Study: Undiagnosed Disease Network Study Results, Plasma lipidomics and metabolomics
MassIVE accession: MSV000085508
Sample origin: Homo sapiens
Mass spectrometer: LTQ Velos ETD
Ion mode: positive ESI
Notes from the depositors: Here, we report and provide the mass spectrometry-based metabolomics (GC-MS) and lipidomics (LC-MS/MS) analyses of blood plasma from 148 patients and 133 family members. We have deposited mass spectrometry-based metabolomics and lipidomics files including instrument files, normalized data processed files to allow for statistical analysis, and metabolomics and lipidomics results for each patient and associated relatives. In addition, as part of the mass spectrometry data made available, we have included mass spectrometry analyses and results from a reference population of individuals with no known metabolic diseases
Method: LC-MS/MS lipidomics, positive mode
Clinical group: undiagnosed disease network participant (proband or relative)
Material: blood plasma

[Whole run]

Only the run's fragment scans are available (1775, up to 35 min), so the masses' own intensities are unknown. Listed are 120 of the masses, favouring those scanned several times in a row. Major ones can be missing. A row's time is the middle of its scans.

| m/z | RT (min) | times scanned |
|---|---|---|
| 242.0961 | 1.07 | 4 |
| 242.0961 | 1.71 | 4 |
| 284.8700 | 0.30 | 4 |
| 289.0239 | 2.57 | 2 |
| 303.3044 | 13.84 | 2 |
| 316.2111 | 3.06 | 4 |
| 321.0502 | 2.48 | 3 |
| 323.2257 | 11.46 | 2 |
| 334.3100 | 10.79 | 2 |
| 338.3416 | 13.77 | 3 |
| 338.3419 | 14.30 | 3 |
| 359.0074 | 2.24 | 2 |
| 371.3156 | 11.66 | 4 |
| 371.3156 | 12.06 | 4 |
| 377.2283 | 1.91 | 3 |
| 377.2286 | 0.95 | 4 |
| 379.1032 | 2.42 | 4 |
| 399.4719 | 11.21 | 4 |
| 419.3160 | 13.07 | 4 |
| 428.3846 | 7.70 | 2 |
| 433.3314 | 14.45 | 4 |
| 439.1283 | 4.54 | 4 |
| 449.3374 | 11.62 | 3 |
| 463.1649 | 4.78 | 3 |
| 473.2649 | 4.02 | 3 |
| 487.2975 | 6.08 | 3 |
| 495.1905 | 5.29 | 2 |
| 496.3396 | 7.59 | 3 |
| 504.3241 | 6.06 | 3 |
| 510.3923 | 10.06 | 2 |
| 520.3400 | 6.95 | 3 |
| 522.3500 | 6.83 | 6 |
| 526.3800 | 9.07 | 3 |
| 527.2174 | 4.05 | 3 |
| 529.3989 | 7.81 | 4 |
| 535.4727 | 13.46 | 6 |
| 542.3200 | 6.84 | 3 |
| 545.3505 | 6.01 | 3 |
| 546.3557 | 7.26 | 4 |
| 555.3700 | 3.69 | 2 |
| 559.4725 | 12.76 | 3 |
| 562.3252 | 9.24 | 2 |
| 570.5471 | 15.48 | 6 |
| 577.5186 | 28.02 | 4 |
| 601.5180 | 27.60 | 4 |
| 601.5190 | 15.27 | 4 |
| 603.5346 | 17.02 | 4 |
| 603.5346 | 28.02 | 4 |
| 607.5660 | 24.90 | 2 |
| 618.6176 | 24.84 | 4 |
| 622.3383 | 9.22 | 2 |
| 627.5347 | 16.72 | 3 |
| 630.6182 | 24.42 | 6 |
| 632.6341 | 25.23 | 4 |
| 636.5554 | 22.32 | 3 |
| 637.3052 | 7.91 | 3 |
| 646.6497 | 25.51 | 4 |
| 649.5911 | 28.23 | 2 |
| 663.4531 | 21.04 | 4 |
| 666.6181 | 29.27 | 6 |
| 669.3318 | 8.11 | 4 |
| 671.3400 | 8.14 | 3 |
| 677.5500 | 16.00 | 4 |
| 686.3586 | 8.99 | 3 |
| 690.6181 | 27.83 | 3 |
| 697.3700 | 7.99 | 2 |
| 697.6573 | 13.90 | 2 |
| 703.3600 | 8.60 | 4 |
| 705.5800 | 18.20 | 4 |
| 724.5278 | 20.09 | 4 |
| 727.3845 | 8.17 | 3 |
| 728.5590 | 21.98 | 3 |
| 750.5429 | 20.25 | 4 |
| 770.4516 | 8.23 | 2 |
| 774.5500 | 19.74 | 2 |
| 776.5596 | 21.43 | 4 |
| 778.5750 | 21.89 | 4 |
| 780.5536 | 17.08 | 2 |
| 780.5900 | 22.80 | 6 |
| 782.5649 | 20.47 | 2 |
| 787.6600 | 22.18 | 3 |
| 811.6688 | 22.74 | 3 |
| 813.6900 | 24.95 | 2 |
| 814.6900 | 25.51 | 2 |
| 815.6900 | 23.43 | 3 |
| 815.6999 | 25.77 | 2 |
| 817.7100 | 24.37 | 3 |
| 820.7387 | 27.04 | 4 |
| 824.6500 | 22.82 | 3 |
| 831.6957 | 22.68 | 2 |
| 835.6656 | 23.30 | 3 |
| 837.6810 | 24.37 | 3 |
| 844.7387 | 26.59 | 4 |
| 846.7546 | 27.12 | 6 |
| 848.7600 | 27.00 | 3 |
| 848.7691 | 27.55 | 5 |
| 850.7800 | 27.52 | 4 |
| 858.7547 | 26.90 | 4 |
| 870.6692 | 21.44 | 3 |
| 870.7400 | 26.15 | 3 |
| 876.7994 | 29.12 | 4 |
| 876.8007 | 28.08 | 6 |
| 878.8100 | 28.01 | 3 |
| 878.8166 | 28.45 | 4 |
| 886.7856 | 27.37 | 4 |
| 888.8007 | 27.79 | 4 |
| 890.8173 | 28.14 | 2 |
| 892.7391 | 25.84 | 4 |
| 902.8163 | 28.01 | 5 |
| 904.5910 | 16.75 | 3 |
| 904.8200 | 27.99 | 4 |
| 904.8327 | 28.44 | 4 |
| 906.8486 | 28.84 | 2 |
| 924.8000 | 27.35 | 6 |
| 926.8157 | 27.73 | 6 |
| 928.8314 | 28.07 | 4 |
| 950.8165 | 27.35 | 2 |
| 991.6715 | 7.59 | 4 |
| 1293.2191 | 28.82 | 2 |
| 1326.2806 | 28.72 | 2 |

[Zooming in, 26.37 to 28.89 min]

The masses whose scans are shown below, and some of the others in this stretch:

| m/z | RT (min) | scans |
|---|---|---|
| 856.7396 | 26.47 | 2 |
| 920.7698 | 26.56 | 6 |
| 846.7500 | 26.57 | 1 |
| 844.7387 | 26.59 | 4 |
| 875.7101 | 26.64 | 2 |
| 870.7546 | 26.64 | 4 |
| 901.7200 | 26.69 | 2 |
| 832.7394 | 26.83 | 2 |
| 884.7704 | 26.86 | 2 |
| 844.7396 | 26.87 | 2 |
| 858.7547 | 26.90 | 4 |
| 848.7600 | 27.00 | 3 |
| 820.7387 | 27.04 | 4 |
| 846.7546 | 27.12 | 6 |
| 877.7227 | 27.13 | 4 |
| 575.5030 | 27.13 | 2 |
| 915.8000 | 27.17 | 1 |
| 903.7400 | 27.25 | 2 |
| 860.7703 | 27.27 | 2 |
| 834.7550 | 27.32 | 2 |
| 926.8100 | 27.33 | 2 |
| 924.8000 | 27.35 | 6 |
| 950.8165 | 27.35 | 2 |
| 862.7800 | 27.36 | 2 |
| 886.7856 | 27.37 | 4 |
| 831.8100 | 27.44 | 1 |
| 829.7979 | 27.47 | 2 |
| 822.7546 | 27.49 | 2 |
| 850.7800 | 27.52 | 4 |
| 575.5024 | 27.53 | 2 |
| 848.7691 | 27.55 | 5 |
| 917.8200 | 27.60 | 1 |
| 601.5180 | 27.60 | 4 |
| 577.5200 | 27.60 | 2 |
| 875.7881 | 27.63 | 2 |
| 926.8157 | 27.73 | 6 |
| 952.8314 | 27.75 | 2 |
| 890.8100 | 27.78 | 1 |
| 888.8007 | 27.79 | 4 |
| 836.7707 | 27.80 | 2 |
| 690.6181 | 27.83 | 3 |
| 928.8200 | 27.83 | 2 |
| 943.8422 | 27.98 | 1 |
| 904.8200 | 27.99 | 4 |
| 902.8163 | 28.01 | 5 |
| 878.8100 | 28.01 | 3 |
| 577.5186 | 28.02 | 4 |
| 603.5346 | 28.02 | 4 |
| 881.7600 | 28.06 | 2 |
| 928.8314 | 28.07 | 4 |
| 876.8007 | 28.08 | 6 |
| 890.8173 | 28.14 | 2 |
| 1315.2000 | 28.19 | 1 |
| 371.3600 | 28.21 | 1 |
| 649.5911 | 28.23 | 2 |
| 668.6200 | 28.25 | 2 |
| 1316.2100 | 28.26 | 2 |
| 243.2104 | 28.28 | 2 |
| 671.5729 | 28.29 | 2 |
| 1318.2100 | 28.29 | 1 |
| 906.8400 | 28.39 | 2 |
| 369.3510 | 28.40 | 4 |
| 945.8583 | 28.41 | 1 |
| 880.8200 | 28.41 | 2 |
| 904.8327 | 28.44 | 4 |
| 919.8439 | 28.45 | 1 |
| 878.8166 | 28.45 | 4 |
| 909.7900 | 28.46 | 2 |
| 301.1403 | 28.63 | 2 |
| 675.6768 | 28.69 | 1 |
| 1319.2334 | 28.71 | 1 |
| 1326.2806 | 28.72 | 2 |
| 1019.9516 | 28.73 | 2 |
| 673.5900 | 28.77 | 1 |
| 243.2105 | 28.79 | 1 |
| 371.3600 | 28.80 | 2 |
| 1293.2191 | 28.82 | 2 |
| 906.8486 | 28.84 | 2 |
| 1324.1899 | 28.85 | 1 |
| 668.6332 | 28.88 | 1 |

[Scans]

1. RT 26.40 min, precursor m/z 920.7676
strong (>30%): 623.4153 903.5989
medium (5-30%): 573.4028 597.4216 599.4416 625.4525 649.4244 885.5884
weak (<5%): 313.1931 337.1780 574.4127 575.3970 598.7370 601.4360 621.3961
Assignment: The ion is C59H102NO6+. This scan alone may not settle the call. Some main peaks are unassigned, so the spectrum may be mixed.

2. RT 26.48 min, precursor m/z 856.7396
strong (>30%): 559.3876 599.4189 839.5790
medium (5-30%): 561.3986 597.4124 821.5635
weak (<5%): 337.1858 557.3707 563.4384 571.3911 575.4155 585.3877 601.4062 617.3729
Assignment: The ion is C54H98NO6+. This scan alone may not settle the call. Some main peaks are unassigned, so the spectrum may be mixed.

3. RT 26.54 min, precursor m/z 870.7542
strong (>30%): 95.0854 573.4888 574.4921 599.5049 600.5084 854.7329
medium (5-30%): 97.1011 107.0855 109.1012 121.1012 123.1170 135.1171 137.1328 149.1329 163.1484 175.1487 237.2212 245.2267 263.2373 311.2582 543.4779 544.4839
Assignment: Level 3: TG 52:5 | C55H96O6 | [M+NH4]+.
Peaks: 854.7329: C55H98O6+•; 599.5049: C39H67O4+; 573.4888: C37H65O4+; 543.4779: C36H63O3+; 311.2582: C19H35O3+; 263.2373: C18H31O+; 245.2267: C18H29+; 237.2212: C16H29O+; 175.1487: C13H19+; 163.1484: C12H19+; 149.1329: C11H17+; 137.1328: C10H17+; 135.1171: C10H15+; 123.1170: C9H15+; 121.1012: C9H13+; 109.1012: C8H13+; 107.0855: C8H11+; 97.1011: C7H13+; 95.0854: C7H11+

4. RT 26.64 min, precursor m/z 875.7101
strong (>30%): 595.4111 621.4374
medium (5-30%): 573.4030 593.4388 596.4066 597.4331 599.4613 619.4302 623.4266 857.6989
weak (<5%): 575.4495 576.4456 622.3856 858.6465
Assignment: Elutes with scan 3, and together they fit one molecule, C55H96O6, as [M+NH4]+ there and [M+Na]+ here. The ion is then C55H96NaO6+.

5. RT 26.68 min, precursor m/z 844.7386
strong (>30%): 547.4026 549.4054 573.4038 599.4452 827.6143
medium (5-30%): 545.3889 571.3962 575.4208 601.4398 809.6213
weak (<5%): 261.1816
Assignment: Ion formula probably C53H98NO6+. Some main peaks are unassigned, so the spectrum may be mixed.

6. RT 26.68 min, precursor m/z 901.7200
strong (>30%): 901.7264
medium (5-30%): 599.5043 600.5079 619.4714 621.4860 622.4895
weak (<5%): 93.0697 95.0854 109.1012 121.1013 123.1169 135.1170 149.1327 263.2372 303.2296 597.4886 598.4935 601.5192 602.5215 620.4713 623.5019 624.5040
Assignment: Ion formula probably C57H98NaO6+.
Peaks: 901.7264: precursor; 599.5043: C39H67O4+; 597.4886: C39H65O4+; 303.2296: C18H32NaO2+; 263.2372: C18H31O+; 109.1012: C8H13+; 95.0854: C7H11+

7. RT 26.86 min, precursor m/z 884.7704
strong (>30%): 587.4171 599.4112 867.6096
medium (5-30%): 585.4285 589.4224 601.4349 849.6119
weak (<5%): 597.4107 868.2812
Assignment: Ion formula probably C56H102NO6+. This scan alone may not settle the call. Some main peaks are unassigned, so the spectrum may be mixed.

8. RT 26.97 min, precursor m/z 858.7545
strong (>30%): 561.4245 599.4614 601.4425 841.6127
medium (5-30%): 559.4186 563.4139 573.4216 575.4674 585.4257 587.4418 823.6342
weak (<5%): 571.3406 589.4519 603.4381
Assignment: Ion formula probably C54H100NO6+. Some main peaks are unassigned, so the spectrum may be mixed.

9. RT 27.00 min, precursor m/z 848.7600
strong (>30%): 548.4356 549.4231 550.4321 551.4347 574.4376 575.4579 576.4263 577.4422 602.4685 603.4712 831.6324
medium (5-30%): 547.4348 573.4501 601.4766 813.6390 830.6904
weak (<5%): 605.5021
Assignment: Ion formula probably C53H100NO6+. What was isolated is the M+2 isotope of that ion.

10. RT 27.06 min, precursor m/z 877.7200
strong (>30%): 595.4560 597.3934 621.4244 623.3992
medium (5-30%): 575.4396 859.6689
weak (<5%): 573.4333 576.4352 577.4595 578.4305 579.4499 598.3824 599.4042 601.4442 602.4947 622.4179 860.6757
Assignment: Ion formula probably C55H96NaO6+. What was isolated is the M+2 isotope of that ion.

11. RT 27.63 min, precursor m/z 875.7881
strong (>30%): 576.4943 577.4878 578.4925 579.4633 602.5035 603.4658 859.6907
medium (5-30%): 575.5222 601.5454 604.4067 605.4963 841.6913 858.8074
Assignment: Ion formula probably C55H104NO6+. What was isolated is the M+1 isotope of that ion.

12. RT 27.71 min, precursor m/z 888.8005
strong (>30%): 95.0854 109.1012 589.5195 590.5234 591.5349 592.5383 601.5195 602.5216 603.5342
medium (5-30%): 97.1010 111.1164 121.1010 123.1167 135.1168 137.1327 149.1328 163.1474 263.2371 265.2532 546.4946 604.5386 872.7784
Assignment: triacylglycerol; TG 53:3; C56H102O6; [M+NH4]+. Only the total of carbons and double bonds is known.
Peaks: 603.5342: C39H71O4+; 601.5195: C39H69O4+; 591.5349: C38H71O4+; 589.5195: C38H69O4+; 265.2532: C18H33O+; 263.2371: C18H31O+; 163.1474: C12H19+; 149.1328: C11H17+; 137.1327: C10H17+; 135.1168: C10H15+; 123.1167: C9H15+; 121.1010: C9H13+; 111.1164: C8H15+; 109.1012: C8H13+; 97.1010: C7H13+; 95.0854: C7H11+

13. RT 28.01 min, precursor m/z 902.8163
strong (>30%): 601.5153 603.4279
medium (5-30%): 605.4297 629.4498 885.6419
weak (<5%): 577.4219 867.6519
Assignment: Ion formula probably C57H108NO6+. Some main peaks are unassigned, so the spectrum may be mixed.

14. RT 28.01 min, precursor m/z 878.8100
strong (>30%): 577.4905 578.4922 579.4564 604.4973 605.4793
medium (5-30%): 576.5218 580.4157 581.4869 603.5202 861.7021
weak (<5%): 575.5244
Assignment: Ion formula probably C55H106NO6+. What was isolated is the M+2 isotope of that ion.

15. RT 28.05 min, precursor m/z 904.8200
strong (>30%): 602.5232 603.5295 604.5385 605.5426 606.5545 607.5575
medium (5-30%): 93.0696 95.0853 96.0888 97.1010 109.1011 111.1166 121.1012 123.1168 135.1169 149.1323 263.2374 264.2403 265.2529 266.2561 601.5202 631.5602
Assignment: Ion formula probably C57H108NO6+. What was isolated is the M+2 isotope of that ion.

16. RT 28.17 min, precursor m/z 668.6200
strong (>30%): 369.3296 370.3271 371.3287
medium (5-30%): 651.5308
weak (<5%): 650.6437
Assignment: Ion formula probably C41H82NO5+. This scan alone may not settle the call. Some main peaks are unassigned, so the spectrum may be mixed.

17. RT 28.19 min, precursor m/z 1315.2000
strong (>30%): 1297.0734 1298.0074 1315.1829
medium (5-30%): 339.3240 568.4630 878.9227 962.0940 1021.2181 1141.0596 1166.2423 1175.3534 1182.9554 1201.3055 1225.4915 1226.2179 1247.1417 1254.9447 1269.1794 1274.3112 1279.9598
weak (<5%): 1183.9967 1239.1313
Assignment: The ion is C90H156NO4+. Another ion of the same compound would help confirm this.

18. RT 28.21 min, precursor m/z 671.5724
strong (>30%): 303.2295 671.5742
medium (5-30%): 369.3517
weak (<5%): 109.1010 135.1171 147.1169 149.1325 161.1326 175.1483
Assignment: C45H76O2, [M+Na]+: CE 18:2 or an isomer (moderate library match).
Peaks: 671.5742: precursor; 369.3517: C27H45+; 303.2295: C18H32NaO2+; 161.1326: C12H17+

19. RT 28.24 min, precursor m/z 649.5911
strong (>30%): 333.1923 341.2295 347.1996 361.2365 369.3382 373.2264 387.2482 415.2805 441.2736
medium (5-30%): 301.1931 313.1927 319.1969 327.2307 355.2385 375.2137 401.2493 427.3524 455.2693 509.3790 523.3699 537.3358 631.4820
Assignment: Appears at about the same time as scan 18, and together they fit one molecule, C45H76O2, as [M+Na]+ there and [M+H]+ here. The ion is then C45H77O2+.

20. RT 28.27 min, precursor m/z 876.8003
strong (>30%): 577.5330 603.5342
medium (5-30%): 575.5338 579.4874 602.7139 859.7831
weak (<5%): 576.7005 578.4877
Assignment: The ion is C55H106NO6+.

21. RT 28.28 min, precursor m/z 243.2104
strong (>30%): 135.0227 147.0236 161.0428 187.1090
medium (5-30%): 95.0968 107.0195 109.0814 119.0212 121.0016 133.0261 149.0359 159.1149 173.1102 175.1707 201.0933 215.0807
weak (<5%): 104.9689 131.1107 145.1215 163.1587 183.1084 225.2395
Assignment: The ion is C18H27+. This scan alone may not settle the call. Some main peaks are unassigned, so the spectrum may be mixed.

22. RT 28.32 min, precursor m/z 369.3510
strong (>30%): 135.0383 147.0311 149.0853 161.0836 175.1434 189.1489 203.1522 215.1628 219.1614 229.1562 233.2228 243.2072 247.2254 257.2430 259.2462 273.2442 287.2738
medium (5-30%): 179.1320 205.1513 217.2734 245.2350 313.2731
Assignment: Ion formula probably C27H45+. This scan alone may not settle the call. Some main peaks are unassigned, so the spectrum may be mixed.

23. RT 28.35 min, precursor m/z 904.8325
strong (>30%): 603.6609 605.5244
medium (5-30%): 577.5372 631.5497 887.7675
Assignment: Ion formula probably C57H110NO6+. This scan alone may not settle the call. Some main peaks are unassigned, so the spectrum may be mixed.

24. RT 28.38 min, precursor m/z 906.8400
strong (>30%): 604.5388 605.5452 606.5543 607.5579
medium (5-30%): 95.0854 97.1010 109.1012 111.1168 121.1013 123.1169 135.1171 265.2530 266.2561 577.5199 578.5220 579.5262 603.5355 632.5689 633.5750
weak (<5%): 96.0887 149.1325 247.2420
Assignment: Ion formula probably C57H110NO6+. What was isolated is the M+2 isotope of that ion.

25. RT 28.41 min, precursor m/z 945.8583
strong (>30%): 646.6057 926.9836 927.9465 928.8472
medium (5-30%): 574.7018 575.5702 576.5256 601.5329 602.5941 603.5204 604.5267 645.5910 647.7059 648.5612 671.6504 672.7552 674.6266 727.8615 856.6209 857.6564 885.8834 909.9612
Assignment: Ion formula probably C59H113N2O6+. Another ion of the same compound would help confirm this.

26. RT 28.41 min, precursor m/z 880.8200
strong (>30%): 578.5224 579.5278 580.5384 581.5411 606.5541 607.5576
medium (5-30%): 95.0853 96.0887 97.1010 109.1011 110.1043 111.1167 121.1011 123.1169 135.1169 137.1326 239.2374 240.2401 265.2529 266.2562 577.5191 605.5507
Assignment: Ion formula probably C55H108NO6+. What was isolated is the M+2 isotope of that ion.

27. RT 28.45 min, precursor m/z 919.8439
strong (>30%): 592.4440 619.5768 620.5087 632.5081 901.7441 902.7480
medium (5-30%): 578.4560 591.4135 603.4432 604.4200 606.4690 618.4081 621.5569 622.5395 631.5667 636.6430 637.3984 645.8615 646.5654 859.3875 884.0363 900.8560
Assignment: Ion formula probably C57H111N2O6+. Another ion of the same compound would help confirm this.

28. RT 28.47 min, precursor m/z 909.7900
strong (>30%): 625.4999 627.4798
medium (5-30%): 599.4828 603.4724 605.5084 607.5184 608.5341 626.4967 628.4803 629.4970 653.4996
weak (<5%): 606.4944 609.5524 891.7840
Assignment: The ion is C57H106NaO6+. This scan alone may not settle the call. Some main peaks are unassigned, so the spectrum may be mixed.

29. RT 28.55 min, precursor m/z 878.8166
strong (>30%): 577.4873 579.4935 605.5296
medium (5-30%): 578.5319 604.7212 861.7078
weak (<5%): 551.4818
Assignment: Ion formula probably C55H108NO6+. Some main peaks are unassigned, so the spectrum may be mixed.

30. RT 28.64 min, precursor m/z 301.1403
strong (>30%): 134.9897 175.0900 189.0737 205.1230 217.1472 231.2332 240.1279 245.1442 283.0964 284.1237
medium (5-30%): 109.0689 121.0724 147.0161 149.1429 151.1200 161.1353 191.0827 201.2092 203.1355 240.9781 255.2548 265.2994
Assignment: Ion formula probably C16H22NaO4+. This scan alone may not settle the call. Some main peaks are unassigned, so the spectrum may be mixed.

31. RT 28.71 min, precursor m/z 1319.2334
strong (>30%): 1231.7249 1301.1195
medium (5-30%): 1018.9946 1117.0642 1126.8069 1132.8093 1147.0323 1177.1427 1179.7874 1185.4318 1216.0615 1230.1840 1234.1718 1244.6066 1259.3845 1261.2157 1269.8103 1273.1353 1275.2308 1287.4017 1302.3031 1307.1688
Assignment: The ion is C90H160NO4+. Another ion of the same compound would help confirm this.

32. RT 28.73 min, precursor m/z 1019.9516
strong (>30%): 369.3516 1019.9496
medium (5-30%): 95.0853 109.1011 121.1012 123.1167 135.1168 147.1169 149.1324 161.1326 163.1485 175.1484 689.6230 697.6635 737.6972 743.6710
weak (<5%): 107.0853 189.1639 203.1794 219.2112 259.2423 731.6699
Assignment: Ion C72H123O2+, likely [M+H]+ of C72H122O2; structure open. This scan alone may not settle the call.
Peaks: 1019.9496: precursor; 743.6710: C52H87O2+; 737.6972: C54H89+; 731.6699: C51H87O2+; 697.6635: C51H85+; 689.6230: C48H81O2+; 369.3516: C27H45+; 259.2423: C19H31+; 219.2112: C16H27+; 203.1794: C15H23+; 189.1639: C14H21+; 175.1484: C13H19+; 163.1485: C12H19+; 161.1326: C12H17+; 149.1324: C11H17+; 147.1169: C11H15+; 135.1168: C10H15+; 123.1167: C9H15+; 121.1012: C9H13+; 109.1011: C8H13+; 107.0853: C8H11+; 95.0853: C7H11+
Possible structures for C72H122O2 [M+H]+ (probability): CC(C)CCCC(C)C1CCC2C3CC=C4CC(CCCCCCCCC=CCCCCCCCC(=O)OC5CCC6(C)C(=CCC7C6CCC6(C)C(C(C)CCCC(C)C)CCC76)C5)CCC4(C)C3CCC12C: 25%; not listed: 75%

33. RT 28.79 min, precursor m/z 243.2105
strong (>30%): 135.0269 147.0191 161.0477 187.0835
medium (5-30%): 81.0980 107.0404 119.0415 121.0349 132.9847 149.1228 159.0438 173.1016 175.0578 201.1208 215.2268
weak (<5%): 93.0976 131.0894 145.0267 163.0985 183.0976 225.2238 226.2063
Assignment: The ion is C18H27+. This scan alone may not settle the call. Some main peaks are unassigned, so the spectrum may be mixed.

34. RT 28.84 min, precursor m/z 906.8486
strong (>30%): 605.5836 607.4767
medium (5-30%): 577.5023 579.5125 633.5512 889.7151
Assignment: Ion formula probably C57H112NO6+. This scan alone may not settle the call.

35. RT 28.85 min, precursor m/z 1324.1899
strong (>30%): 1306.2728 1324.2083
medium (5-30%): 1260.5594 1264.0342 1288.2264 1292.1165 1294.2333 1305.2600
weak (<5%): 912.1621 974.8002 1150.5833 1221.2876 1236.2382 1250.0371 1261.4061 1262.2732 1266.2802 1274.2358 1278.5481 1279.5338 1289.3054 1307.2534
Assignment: Ion formula probably C90H156NaO4+. Another ion of the same compound would help confirm this.

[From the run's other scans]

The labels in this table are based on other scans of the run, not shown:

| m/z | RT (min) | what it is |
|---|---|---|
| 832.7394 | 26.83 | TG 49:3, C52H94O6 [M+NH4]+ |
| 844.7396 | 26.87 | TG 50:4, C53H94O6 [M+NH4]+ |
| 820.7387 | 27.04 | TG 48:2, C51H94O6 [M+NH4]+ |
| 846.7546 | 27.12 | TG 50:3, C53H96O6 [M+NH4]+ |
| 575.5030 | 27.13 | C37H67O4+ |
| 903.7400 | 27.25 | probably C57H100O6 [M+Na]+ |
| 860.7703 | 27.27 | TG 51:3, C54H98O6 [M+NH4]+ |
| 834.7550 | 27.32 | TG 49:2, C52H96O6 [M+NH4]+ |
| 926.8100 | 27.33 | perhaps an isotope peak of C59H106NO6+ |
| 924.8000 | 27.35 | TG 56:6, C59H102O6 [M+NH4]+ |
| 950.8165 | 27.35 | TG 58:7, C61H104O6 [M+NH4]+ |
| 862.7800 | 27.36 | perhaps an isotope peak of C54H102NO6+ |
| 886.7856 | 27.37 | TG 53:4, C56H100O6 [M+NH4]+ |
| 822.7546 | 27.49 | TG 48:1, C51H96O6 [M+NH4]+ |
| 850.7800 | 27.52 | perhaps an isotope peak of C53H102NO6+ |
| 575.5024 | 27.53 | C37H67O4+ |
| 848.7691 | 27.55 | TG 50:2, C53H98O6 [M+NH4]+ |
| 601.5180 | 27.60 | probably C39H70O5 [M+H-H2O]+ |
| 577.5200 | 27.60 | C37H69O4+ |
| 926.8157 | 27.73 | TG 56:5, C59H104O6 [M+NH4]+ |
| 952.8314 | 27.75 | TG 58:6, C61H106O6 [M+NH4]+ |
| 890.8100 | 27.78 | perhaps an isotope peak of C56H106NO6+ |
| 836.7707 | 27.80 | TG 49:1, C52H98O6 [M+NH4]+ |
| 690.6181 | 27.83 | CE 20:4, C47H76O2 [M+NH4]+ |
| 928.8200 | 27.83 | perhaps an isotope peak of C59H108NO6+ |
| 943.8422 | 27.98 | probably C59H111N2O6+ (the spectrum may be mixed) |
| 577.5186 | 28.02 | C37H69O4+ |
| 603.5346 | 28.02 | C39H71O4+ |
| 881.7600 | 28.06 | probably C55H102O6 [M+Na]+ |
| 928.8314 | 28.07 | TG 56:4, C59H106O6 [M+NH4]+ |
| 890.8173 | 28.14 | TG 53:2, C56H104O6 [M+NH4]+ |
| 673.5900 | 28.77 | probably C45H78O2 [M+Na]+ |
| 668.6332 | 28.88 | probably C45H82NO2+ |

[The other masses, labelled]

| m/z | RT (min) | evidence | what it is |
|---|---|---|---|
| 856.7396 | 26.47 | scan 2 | probably C54H98NO6+ (the spectrum may be mixed) |
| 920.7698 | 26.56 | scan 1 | probably C59H102NO6+ (the spectrum may be mixed) |
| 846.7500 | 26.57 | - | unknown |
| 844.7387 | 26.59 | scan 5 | tentatively C53H98NO6+ (the spectrum may be mixed) |
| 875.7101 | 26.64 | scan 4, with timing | probably [M+Na]+ of the molecule that gives 870.7546 (TG 52:5) |
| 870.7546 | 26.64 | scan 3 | TG 52:5, C55H96O6 [M+NH4]+ |
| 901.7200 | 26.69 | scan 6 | tentatively C57H98NaO6+ |
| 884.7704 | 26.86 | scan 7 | tentatively C56H102NO6+ (the spectrum may be mixed) |
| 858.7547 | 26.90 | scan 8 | tentatively C54H100NO6+ (the spectrum may be mixed) |
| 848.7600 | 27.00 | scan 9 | perhaps an isotope peak of C53H100NO6+ |
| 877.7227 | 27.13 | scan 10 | perhaps an isotope peak of C55H96NaO6+ |
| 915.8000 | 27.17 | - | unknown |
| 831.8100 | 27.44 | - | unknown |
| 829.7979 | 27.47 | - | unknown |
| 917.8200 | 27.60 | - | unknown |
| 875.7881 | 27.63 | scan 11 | perhaps an isotope peak of C55H104NO6+ |
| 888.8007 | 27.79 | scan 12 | TG 53:3, C56H102O6 [M+NH4]+ |
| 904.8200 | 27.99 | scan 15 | perhaps an isotope peak of C57H108NO6+ |
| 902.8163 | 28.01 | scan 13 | tentatively C57H108NO6+ (the spectrum may be mixed) |
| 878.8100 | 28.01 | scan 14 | perhaps an isotope peak of C55H106NO6+ |
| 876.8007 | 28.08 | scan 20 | probably C55H106NO6+ |
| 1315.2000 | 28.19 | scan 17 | probably C90H156NO4+ |
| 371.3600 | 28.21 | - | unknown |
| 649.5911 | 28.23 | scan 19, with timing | probably [M+H]+ of the molecule that gives 671.5729 (tentatively CE 18:2 or an isomer) |
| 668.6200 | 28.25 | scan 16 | tentatively C41H82NO5+ (the spectrum may be mixed) |
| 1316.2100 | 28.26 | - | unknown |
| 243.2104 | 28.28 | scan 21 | probably C18H27+ (the spectrum may be mixed) |
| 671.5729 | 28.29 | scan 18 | tentatively CE 18:2 or an isomer, C45H76O2 [M+Na]+ |
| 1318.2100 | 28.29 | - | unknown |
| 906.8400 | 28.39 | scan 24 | perhaps an isotope peak of C57H110NO6+ |
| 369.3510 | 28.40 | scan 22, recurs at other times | tentatively C27H45+ (the spectrum may be mixed) (perhaps background, or a peak's tail) |
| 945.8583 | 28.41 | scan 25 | tentatively C59H113N2O6+ |
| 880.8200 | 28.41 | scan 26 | perhaps an isotope peak of C55H108NO6+ |
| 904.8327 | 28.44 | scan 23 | tentatively C57H110NO6+ (the spectrum may be mixed) |
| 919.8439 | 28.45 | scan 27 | tentatively C57H111N2O6+ |
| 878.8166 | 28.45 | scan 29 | tentatively C55H108NO6+ (the spectrum may be mixed) |
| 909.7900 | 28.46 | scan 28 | probably C57H106NaO6+ (the spectrum may be mixed) |
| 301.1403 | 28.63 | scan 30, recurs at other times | tentatively C16H22NaO4+ (the spectrum may be mixed) (perhaps background, or a peak's tail) |
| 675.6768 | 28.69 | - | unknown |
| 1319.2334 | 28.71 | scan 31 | probably C90H160NO4+ |
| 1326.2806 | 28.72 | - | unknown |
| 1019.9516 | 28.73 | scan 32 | probably C72H122O2 [M+H]+ |
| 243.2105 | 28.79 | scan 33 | probably C18H27+ (the spectrum may be mixed) |
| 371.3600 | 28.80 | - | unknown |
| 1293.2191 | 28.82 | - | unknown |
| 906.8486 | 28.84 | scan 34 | tentatively C57H112NO6+ |
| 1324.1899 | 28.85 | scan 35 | tentatively C90H156NaO4+ |

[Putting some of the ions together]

- At 26.64 min, 2 masses probably come from one molecule, TG 52:5 (C55H96O6): 870.7546 [M+NH4]+ and 875.7101 [M+Na]+.
- At 28.29 min, 2 masses probably come from one molecule, tentatively CE 18:2 or an isomer (C45H76O2): 671.5729 [M+Na]+ and 649.5911 [M+H]+.